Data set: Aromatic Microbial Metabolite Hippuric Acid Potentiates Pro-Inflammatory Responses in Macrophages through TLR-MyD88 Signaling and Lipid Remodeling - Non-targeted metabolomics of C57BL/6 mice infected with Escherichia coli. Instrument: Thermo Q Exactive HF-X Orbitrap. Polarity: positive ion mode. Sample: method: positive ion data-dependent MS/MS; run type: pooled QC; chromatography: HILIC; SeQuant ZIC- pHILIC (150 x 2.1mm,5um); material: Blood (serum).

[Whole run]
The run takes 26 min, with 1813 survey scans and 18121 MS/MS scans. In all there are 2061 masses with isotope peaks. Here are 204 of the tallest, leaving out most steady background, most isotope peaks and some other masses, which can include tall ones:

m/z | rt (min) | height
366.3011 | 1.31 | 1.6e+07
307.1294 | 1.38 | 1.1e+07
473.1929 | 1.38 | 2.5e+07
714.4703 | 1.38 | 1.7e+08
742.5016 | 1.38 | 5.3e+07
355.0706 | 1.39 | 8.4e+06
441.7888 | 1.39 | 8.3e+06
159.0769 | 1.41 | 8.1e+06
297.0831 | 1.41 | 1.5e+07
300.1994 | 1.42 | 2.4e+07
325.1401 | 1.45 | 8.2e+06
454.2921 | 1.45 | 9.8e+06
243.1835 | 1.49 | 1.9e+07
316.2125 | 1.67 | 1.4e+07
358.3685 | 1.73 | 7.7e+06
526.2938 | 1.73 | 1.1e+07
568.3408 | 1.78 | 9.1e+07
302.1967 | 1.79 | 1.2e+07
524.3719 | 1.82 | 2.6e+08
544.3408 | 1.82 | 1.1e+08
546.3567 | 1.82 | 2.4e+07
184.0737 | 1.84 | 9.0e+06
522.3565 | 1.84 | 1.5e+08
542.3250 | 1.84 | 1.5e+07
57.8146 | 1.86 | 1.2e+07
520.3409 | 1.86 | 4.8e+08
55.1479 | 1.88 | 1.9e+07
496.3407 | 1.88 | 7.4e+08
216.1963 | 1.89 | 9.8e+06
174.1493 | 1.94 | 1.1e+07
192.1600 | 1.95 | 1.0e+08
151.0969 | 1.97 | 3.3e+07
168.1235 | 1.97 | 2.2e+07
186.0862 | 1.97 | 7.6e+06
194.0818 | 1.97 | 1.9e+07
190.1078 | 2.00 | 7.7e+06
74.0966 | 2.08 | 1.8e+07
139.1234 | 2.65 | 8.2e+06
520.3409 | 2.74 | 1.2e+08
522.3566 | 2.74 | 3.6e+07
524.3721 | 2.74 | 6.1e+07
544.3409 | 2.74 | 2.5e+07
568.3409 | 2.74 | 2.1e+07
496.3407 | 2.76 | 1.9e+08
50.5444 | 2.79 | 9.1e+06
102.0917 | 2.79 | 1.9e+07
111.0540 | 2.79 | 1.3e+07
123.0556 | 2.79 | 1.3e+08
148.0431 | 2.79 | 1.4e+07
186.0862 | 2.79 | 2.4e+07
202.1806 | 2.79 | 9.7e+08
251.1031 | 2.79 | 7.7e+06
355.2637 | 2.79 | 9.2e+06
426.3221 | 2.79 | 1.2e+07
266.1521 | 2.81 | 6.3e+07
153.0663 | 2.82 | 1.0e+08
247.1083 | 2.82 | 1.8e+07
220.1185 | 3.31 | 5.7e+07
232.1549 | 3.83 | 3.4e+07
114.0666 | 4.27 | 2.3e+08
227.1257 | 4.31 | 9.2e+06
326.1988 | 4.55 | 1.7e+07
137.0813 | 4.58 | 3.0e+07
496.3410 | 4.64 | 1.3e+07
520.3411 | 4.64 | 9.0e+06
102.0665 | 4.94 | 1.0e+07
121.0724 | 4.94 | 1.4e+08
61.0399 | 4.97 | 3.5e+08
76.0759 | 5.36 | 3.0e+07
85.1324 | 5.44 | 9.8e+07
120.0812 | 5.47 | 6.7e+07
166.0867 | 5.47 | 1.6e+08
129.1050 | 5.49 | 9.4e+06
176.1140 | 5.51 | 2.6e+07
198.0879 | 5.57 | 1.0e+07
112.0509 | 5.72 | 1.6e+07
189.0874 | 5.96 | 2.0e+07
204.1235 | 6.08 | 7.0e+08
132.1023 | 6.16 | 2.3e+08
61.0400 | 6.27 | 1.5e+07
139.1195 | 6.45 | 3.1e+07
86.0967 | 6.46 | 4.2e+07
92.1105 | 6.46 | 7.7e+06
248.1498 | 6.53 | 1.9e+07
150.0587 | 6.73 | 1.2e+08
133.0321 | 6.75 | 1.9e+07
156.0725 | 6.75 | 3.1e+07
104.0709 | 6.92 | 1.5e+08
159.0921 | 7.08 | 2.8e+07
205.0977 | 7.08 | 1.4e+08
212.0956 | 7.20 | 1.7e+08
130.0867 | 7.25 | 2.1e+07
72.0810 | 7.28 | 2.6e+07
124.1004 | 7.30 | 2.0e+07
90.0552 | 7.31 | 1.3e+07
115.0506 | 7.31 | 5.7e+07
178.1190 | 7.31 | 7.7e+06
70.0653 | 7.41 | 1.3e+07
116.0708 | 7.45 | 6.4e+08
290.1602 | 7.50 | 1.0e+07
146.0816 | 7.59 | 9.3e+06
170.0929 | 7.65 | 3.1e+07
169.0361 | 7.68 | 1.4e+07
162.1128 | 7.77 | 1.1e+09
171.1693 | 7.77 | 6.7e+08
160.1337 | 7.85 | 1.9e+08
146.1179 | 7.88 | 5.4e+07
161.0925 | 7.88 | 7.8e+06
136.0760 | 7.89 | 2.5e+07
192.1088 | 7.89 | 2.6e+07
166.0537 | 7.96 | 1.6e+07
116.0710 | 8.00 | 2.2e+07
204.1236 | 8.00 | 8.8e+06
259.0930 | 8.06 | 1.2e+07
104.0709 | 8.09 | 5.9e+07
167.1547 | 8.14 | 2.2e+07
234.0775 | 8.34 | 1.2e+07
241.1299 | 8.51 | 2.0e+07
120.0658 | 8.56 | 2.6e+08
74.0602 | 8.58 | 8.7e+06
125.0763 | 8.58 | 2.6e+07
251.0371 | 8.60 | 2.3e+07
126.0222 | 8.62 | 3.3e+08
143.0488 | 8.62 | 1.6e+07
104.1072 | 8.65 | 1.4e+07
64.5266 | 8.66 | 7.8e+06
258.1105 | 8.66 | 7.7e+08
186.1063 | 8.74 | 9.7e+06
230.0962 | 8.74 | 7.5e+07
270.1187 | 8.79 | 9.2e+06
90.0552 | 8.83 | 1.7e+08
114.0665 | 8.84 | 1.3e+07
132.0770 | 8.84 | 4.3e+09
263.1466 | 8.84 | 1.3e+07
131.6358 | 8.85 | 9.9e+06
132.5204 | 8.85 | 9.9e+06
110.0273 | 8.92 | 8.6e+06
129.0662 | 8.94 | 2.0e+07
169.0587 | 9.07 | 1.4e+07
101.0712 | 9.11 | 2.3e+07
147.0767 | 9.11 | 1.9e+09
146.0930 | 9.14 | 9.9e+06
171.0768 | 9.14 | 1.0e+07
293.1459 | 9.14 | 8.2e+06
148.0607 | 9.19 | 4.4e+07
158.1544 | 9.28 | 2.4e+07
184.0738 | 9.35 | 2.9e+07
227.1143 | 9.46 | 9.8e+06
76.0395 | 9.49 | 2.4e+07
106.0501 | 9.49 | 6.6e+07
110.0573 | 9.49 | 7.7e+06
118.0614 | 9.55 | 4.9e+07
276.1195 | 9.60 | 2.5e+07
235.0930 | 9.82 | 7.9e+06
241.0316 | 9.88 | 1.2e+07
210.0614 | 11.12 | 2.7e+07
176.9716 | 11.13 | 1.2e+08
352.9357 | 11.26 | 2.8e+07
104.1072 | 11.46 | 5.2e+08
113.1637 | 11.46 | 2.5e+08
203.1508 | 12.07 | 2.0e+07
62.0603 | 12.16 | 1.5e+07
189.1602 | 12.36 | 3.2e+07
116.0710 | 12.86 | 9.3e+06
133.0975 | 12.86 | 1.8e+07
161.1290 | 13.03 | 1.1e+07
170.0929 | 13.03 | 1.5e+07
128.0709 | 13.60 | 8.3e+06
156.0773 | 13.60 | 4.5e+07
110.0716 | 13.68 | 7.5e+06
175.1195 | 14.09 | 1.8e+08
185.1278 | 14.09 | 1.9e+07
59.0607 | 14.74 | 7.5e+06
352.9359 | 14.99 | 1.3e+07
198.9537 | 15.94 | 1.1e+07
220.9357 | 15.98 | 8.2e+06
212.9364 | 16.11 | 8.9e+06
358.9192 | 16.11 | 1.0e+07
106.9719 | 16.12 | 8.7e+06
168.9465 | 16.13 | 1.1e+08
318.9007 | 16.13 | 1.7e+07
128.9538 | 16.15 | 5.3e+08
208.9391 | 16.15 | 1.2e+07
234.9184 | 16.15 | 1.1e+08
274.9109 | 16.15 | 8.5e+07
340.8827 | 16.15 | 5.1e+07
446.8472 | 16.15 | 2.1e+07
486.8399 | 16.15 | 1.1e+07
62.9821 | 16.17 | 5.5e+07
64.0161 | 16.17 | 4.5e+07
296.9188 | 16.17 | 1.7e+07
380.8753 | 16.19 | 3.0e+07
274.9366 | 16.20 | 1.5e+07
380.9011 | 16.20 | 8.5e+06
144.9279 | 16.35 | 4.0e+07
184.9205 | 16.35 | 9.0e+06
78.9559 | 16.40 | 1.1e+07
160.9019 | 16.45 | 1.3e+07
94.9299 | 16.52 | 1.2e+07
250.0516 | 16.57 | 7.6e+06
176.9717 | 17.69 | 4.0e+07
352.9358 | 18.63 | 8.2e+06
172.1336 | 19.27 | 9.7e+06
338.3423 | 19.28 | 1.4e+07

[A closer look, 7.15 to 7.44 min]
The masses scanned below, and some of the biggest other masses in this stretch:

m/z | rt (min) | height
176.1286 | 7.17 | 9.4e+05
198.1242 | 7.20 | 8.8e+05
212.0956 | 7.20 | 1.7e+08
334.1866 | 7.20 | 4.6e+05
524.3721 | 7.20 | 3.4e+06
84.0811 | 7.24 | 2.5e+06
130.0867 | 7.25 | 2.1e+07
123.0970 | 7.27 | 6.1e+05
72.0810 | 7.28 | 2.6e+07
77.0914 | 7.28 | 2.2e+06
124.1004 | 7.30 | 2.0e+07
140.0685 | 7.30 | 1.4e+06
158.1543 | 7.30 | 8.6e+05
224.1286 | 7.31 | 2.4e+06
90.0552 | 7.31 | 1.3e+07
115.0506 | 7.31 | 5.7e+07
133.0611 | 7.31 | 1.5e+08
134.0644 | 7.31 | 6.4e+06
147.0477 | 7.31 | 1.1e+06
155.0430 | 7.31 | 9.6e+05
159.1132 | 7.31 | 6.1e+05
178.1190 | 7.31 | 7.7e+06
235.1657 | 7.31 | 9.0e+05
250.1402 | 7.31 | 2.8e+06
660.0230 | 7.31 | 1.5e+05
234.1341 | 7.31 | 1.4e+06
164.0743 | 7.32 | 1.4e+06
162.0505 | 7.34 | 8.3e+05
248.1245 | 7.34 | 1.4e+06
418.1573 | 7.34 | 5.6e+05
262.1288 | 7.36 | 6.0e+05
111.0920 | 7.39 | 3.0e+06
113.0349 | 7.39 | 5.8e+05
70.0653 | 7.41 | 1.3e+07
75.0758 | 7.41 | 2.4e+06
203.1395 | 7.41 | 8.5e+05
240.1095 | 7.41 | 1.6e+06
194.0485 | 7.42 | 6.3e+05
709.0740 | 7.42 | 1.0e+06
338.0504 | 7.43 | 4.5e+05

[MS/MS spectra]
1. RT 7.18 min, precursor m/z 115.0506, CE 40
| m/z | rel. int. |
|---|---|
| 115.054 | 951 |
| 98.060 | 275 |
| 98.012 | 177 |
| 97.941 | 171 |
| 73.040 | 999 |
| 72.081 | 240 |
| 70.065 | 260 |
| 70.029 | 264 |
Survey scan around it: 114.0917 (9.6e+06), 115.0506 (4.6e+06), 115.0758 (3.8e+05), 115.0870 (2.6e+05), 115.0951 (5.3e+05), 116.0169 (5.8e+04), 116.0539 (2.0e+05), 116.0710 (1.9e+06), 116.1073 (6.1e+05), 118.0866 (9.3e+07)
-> Mass differences fit C2H2O to 73.040, CH3NO to 70.029. Low-mass fragments fit 73.040 C2H5N2O+, 70.029 C3H4NO+. Formula candidates: C4H7N2O2+, score 0.26.

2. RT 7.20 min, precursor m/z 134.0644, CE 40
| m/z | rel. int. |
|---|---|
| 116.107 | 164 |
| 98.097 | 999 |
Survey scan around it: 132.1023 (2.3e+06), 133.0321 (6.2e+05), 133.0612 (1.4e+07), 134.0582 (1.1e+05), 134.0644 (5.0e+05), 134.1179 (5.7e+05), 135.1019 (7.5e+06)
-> Ion formula C4H9N2O3+; adduct and structure open. The selected precursor is its M+1 isotope peak. The spectrum may be mixed.

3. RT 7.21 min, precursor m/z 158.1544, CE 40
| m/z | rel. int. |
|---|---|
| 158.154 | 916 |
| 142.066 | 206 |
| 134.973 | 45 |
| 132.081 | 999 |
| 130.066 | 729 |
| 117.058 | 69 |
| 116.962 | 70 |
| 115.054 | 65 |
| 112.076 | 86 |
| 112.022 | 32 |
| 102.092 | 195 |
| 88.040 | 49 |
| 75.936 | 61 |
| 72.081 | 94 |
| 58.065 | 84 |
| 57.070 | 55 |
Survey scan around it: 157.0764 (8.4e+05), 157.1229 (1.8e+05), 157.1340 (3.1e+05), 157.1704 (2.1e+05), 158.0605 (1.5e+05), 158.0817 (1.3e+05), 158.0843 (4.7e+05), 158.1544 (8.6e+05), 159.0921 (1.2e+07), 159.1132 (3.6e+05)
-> Tentative composition C9H20NO+. The spectrum may be mixed.

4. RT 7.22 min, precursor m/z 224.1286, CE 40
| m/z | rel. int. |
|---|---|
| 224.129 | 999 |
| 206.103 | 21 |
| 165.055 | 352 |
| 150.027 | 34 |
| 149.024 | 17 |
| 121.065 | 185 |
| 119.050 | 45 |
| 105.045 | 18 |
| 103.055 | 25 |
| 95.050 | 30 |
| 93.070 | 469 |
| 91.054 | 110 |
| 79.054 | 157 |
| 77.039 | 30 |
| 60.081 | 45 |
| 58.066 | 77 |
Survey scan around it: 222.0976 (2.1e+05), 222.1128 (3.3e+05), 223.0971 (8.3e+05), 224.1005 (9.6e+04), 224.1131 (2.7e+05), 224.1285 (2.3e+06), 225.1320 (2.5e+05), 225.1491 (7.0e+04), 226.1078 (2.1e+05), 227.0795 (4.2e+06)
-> Ion formula C12H18NO3+; adduct and structure open.
Assigned peaks: 58.066 C3H8N+ (C9H10O3 lost); 60.081 C3H10N+ (C9H8O3 lost); 77.039 C6H5+ (C6H13NO3 lost); 79.054 C6H7+ (C6H11NO3 lost); 91.054 C7H7+ (C5H11NO3 lost); 93.070 C7H9+ (C5H9NO3 lost); 95.050 C6H7O+ (C6H11NO2 lost); 103.055 C8H7+ (C4H11NO3 lost); 119.050 C8H7O+ (C4H11NO2 lost); 121.065 C8H9O+ (C4H9NO2 lost); 165.055 C9H9O3+ (C3H9N lost); 224.129 C12H18NO3+ precursor
Ranked candidates for C12H18NO3 [M]+: tyrosine betaine, C[N+](C)(C)C(Cc1ccc(O)cc1)C(=O)O (10%); C[N+](C)(C)CC(OC(=O)O)c1ccccc1 (in silico) (5%); other (85%)

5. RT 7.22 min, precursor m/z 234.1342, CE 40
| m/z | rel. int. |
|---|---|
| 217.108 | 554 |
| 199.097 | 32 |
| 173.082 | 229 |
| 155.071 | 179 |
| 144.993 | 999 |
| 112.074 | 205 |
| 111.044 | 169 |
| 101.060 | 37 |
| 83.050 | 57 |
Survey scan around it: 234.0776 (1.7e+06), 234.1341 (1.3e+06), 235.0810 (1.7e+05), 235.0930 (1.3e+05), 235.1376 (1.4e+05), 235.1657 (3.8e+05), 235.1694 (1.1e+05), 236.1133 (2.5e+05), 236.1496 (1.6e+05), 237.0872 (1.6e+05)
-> Ion formula C10H20NO5+; adduct and structure open. The spectrum may be mixed.

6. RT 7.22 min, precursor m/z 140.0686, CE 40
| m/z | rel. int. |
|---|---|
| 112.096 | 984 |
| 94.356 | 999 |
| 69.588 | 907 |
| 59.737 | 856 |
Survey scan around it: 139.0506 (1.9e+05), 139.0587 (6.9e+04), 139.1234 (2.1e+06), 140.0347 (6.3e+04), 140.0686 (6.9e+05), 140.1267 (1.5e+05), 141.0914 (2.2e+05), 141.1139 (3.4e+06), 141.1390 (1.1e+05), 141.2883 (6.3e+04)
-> Ion formula C5H11NNaO2+; adduct and structure open. Another ion of the same compound would help confirm this.

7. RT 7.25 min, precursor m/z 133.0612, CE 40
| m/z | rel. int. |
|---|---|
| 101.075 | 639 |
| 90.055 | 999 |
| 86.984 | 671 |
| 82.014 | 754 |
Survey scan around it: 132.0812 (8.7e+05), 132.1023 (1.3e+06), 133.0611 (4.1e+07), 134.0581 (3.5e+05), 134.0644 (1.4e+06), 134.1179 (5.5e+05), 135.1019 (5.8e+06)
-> Likely formula C4H8N2O3 ([M+H]+, ion C4H9N2O3+). Some main peaks are unassigned, so the spectrum may be mixed.

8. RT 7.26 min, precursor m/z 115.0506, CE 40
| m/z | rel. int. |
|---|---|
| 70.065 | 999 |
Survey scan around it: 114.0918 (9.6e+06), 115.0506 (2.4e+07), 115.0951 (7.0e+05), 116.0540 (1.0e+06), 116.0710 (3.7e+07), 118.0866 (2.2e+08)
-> Ion formula C4H7N2O2+; adduct and structure open. This scan alone may not settle the call. Some main peaks are unassigned, so the spectrum may be mixed.

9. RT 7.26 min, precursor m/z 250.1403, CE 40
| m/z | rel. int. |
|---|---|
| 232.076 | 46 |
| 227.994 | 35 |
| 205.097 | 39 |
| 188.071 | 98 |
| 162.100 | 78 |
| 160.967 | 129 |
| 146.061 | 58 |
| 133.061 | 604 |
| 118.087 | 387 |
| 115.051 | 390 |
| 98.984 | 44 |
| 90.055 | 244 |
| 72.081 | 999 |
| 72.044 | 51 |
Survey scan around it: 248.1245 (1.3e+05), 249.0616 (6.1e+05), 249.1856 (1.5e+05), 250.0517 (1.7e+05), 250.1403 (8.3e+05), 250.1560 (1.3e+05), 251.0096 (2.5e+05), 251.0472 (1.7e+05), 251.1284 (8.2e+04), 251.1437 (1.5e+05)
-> Formula candidates: C9H20N3O5+, score 0.63. If C9H20N3O5+: assigned product ions: 133.061 C4H9N2O3+, 118.087 C5H12NO2+, 115.051 C4H7N2O2+, 90.055 C3H8NO2+, 72.081 C4H10N+, 72.044 C3H6NO+.

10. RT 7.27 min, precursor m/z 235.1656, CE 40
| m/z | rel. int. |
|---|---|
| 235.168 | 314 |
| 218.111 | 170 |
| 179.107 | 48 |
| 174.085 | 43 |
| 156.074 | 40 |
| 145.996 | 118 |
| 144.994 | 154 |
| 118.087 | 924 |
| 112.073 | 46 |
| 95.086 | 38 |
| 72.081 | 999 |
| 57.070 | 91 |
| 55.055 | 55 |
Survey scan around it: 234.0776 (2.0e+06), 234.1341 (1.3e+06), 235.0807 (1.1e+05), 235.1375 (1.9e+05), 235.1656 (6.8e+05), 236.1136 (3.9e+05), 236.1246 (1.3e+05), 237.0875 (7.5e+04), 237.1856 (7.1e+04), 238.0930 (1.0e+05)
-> Appears at about the same time as scan 6, and together they fit one molecule, C5H11NO2, as [M+Na]+ there and [2M+H]+ here. The ion is then C10H23N2O4+.
Assigned peaks: 55.055 C4H7+ (C6H16N2O4 lost); 57.070 C4H9+ (C6H14N2O4 lost); 72.081 C4H10N+ (C6H13NO4 lost); 118.087 C5H12NO2+ (C5H11NO2 lost); 235.168 C10H23N2O4+ precursor

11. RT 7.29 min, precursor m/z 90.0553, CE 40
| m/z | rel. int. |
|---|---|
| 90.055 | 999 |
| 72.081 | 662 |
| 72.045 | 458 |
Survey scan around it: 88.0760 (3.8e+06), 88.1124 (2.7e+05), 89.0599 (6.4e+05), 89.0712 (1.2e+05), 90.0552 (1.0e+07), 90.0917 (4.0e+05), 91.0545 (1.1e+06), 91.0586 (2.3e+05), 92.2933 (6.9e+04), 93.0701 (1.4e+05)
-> Appears at about the same time as scan 7, which has this ion among its fragments, so it may be a piece formed before the scan. Without that clue: Ion formula C3H8NO2+; adduct and structure open.

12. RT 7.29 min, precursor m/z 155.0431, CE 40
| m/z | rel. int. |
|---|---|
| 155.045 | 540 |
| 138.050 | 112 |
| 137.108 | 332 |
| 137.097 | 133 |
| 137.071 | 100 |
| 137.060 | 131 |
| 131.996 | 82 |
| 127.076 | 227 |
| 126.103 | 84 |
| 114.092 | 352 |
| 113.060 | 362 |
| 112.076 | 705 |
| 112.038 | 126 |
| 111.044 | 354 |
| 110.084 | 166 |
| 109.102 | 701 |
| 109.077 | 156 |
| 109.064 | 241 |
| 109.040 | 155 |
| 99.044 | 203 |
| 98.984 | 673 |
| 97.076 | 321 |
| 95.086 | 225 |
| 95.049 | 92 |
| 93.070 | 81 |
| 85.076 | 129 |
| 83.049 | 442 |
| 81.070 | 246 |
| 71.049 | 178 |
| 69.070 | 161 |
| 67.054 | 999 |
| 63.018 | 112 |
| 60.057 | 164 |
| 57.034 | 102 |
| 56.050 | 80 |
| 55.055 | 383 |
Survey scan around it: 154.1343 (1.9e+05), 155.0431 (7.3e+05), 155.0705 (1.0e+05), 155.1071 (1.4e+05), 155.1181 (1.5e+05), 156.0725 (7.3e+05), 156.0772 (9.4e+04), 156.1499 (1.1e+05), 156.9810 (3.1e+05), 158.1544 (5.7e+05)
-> Comes out with scan 7, and together they fit one molecule, C4H8N2O3, as [M+H]+ there and [M+Na]+ here. So this ion is probably C4H8N2NaO3+.

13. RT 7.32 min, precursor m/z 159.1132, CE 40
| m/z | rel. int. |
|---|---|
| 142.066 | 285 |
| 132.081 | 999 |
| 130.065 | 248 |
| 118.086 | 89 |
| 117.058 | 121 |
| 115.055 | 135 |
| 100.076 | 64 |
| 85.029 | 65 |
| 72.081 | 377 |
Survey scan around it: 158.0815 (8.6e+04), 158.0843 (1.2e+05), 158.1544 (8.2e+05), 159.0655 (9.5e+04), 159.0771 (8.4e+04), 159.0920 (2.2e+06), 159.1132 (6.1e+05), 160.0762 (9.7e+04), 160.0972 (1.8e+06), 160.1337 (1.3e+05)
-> Tentative composition C7H15N2O2+. Another ion of the same compound would help confirm this. The spectrum may be mixed.

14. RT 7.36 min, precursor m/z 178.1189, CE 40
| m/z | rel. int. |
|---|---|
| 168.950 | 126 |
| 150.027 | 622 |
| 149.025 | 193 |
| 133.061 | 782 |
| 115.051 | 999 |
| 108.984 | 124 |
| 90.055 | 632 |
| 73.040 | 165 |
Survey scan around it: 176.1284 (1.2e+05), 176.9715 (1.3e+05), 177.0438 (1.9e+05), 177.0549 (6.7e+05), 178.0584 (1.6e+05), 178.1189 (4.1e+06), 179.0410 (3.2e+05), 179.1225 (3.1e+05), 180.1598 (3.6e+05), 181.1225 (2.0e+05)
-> Ion formula C6H16N3O3+; adduct and structure open.
Assigned peaks: 73.040 C2H5N2O+ (C4H11NO2 lost); 90.055 C3H8NO2+ (C3H8N2O lost); 115.051 C4H7N2O2+; 133.061 C4H9N2O3+ (C2H7N lost)
Ranked candidates for C6H12N2O3 [M+NH4]+: alanyl-L-alanine, CC(N)C(=O)NC(C)C(=O)O (33%); beta-Ala-Ala, CC(NC(=O)CCN)C(=O)O (3%); other (64%)

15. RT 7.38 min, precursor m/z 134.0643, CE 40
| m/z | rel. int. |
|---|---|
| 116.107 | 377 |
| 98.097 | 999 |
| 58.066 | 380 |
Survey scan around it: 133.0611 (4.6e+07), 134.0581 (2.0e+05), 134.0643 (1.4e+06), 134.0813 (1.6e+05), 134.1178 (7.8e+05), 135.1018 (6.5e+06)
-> Tentative composition C4H9N2O3+. The selected precursor is its M+1 isotope peak.

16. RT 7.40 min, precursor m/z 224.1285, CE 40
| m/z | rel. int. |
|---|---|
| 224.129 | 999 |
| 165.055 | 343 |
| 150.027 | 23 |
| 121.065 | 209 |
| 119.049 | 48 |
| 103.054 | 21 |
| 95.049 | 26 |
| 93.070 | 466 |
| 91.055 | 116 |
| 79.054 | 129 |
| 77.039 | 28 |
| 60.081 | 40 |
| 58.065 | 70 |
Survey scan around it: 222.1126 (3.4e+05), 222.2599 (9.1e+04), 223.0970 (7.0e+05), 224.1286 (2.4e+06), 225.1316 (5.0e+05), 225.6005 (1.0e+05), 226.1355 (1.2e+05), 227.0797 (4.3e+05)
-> Ion formula C12H18NO3+; adduct and structure open.
Assigned peaks: 58.065 C3H8N+ (C9H10O3 lost); 60.081 C3H10N+ (C9H8O3 lost); 77.039 C6H5+ (C6H13NO3 lost); 79.054 C6H7+ (C6H11NO3 lost); 91.055 C7H7+ (C5H11NO3 lost); 93.070 C7H9+ (C5H9NO3 lost); 95.049 C6H7O+ (C6H11NO2 lost); 103.054 C8H7+ (C4H11NO3 lost); 119.049 C8H7O+ (C4H11NO2 lost); 121.065 C8H9O+ (C4H9NO2 lost); 165.055 C9H9O3+ (C3H9N lost); 224.129 C12H18NO3+ precursor
Ranked candidates for C12H18NO3 [M]+: tyrosine betaine, C[N+](C)(C)C(Cc1ccc(O)cc1)C(=O)O (10%); C[N+](C)(C)CC(OC(=O)O)c1ccccc1 (in silico) (5%); other (85%)

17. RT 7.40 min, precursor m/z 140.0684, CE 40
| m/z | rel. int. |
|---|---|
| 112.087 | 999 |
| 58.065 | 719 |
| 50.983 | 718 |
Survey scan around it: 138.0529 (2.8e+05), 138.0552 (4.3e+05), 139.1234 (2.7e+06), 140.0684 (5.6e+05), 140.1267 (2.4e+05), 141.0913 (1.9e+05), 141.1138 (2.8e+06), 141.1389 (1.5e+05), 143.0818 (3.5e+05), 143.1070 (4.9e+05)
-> Tentative composition C5H11NNaO2+. Another ion of the same compound would help confirm this.

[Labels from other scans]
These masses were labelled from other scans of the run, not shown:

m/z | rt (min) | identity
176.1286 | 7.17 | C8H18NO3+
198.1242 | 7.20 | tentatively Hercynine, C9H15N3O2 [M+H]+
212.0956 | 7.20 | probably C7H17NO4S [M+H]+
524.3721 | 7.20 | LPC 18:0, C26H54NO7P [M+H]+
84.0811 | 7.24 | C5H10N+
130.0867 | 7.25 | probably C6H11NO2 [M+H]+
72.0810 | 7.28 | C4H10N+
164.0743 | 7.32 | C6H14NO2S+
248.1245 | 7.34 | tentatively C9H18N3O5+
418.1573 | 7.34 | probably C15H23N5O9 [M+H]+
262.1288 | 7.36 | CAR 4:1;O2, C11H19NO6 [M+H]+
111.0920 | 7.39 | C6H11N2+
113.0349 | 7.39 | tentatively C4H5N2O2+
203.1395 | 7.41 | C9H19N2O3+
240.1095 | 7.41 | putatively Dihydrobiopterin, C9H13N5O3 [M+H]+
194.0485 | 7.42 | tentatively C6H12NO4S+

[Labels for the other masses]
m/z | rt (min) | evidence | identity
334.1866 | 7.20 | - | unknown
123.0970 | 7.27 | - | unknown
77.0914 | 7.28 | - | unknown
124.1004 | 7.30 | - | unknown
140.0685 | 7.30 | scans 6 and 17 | probably C5H11NNaO2+, which with 162.0505 and 235.1657 fits [M+Na]+ of C5H11NO2
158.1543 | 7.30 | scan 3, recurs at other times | tentatively C9H20NO+ (the spectrum may be mixed) (perhaps background, or a peak's tail)
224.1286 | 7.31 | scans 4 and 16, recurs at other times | C12H18NO3+ (perhaps background, or a peak's tail)
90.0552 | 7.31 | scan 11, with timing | C3H8NO2+, probably an in-source fragment of the molecule that gives 133.0611 (C4H8N2O3)
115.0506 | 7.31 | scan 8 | probably C4H7N2O2+ (the spectrum may be mixed)
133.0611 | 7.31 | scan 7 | probably C4H8N2O3 [M+H]+ (the spectrum may be mixed)
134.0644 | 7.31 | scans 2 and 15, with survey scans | probably an isotope peak of 133.0611
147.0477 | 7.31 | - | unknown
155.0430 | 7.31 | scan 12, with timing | probably [M+Na]+ of the molecule that gives 133.0611 (C4H8N2O3)
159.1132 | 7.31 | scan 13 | tentatively C7H15N2O2+ (the spectrum may be mixed)
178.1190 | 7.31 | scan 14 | C6H16N3O3+
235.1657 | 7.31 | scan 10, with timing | probably [2M+H]+ of the molecule that gives 140.0685 (C5H11NO2)
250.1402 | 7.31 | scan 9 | unknown
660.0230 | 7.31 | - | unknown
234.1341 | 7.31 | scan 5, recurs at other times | probably C10H20NO5+ (the spectrum may be mixed) (perhaps background, or a peak's tail)
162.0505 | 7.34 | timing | probably [M+2Na-H]+ of the molecule that gives 140.0685 (C5H11NO2)
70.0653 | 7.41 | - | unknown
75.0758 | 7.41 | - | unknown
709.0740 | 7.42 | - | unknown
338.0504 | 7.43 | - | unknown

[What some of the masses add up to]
- At 7.30 min, 3 masses probably come from one molecule, C5H11NO2: 140.0685 [M+Na]+, 162.0505 [M+2Na-H]+ and 235.1657 [2M+H]+.
- At 7.31 min, 3 masses probably come from one molecule, C4H8N2O3: 133.0611 [M+H]+, 155.0430 [M+Na]+ and 90.0552 fragment.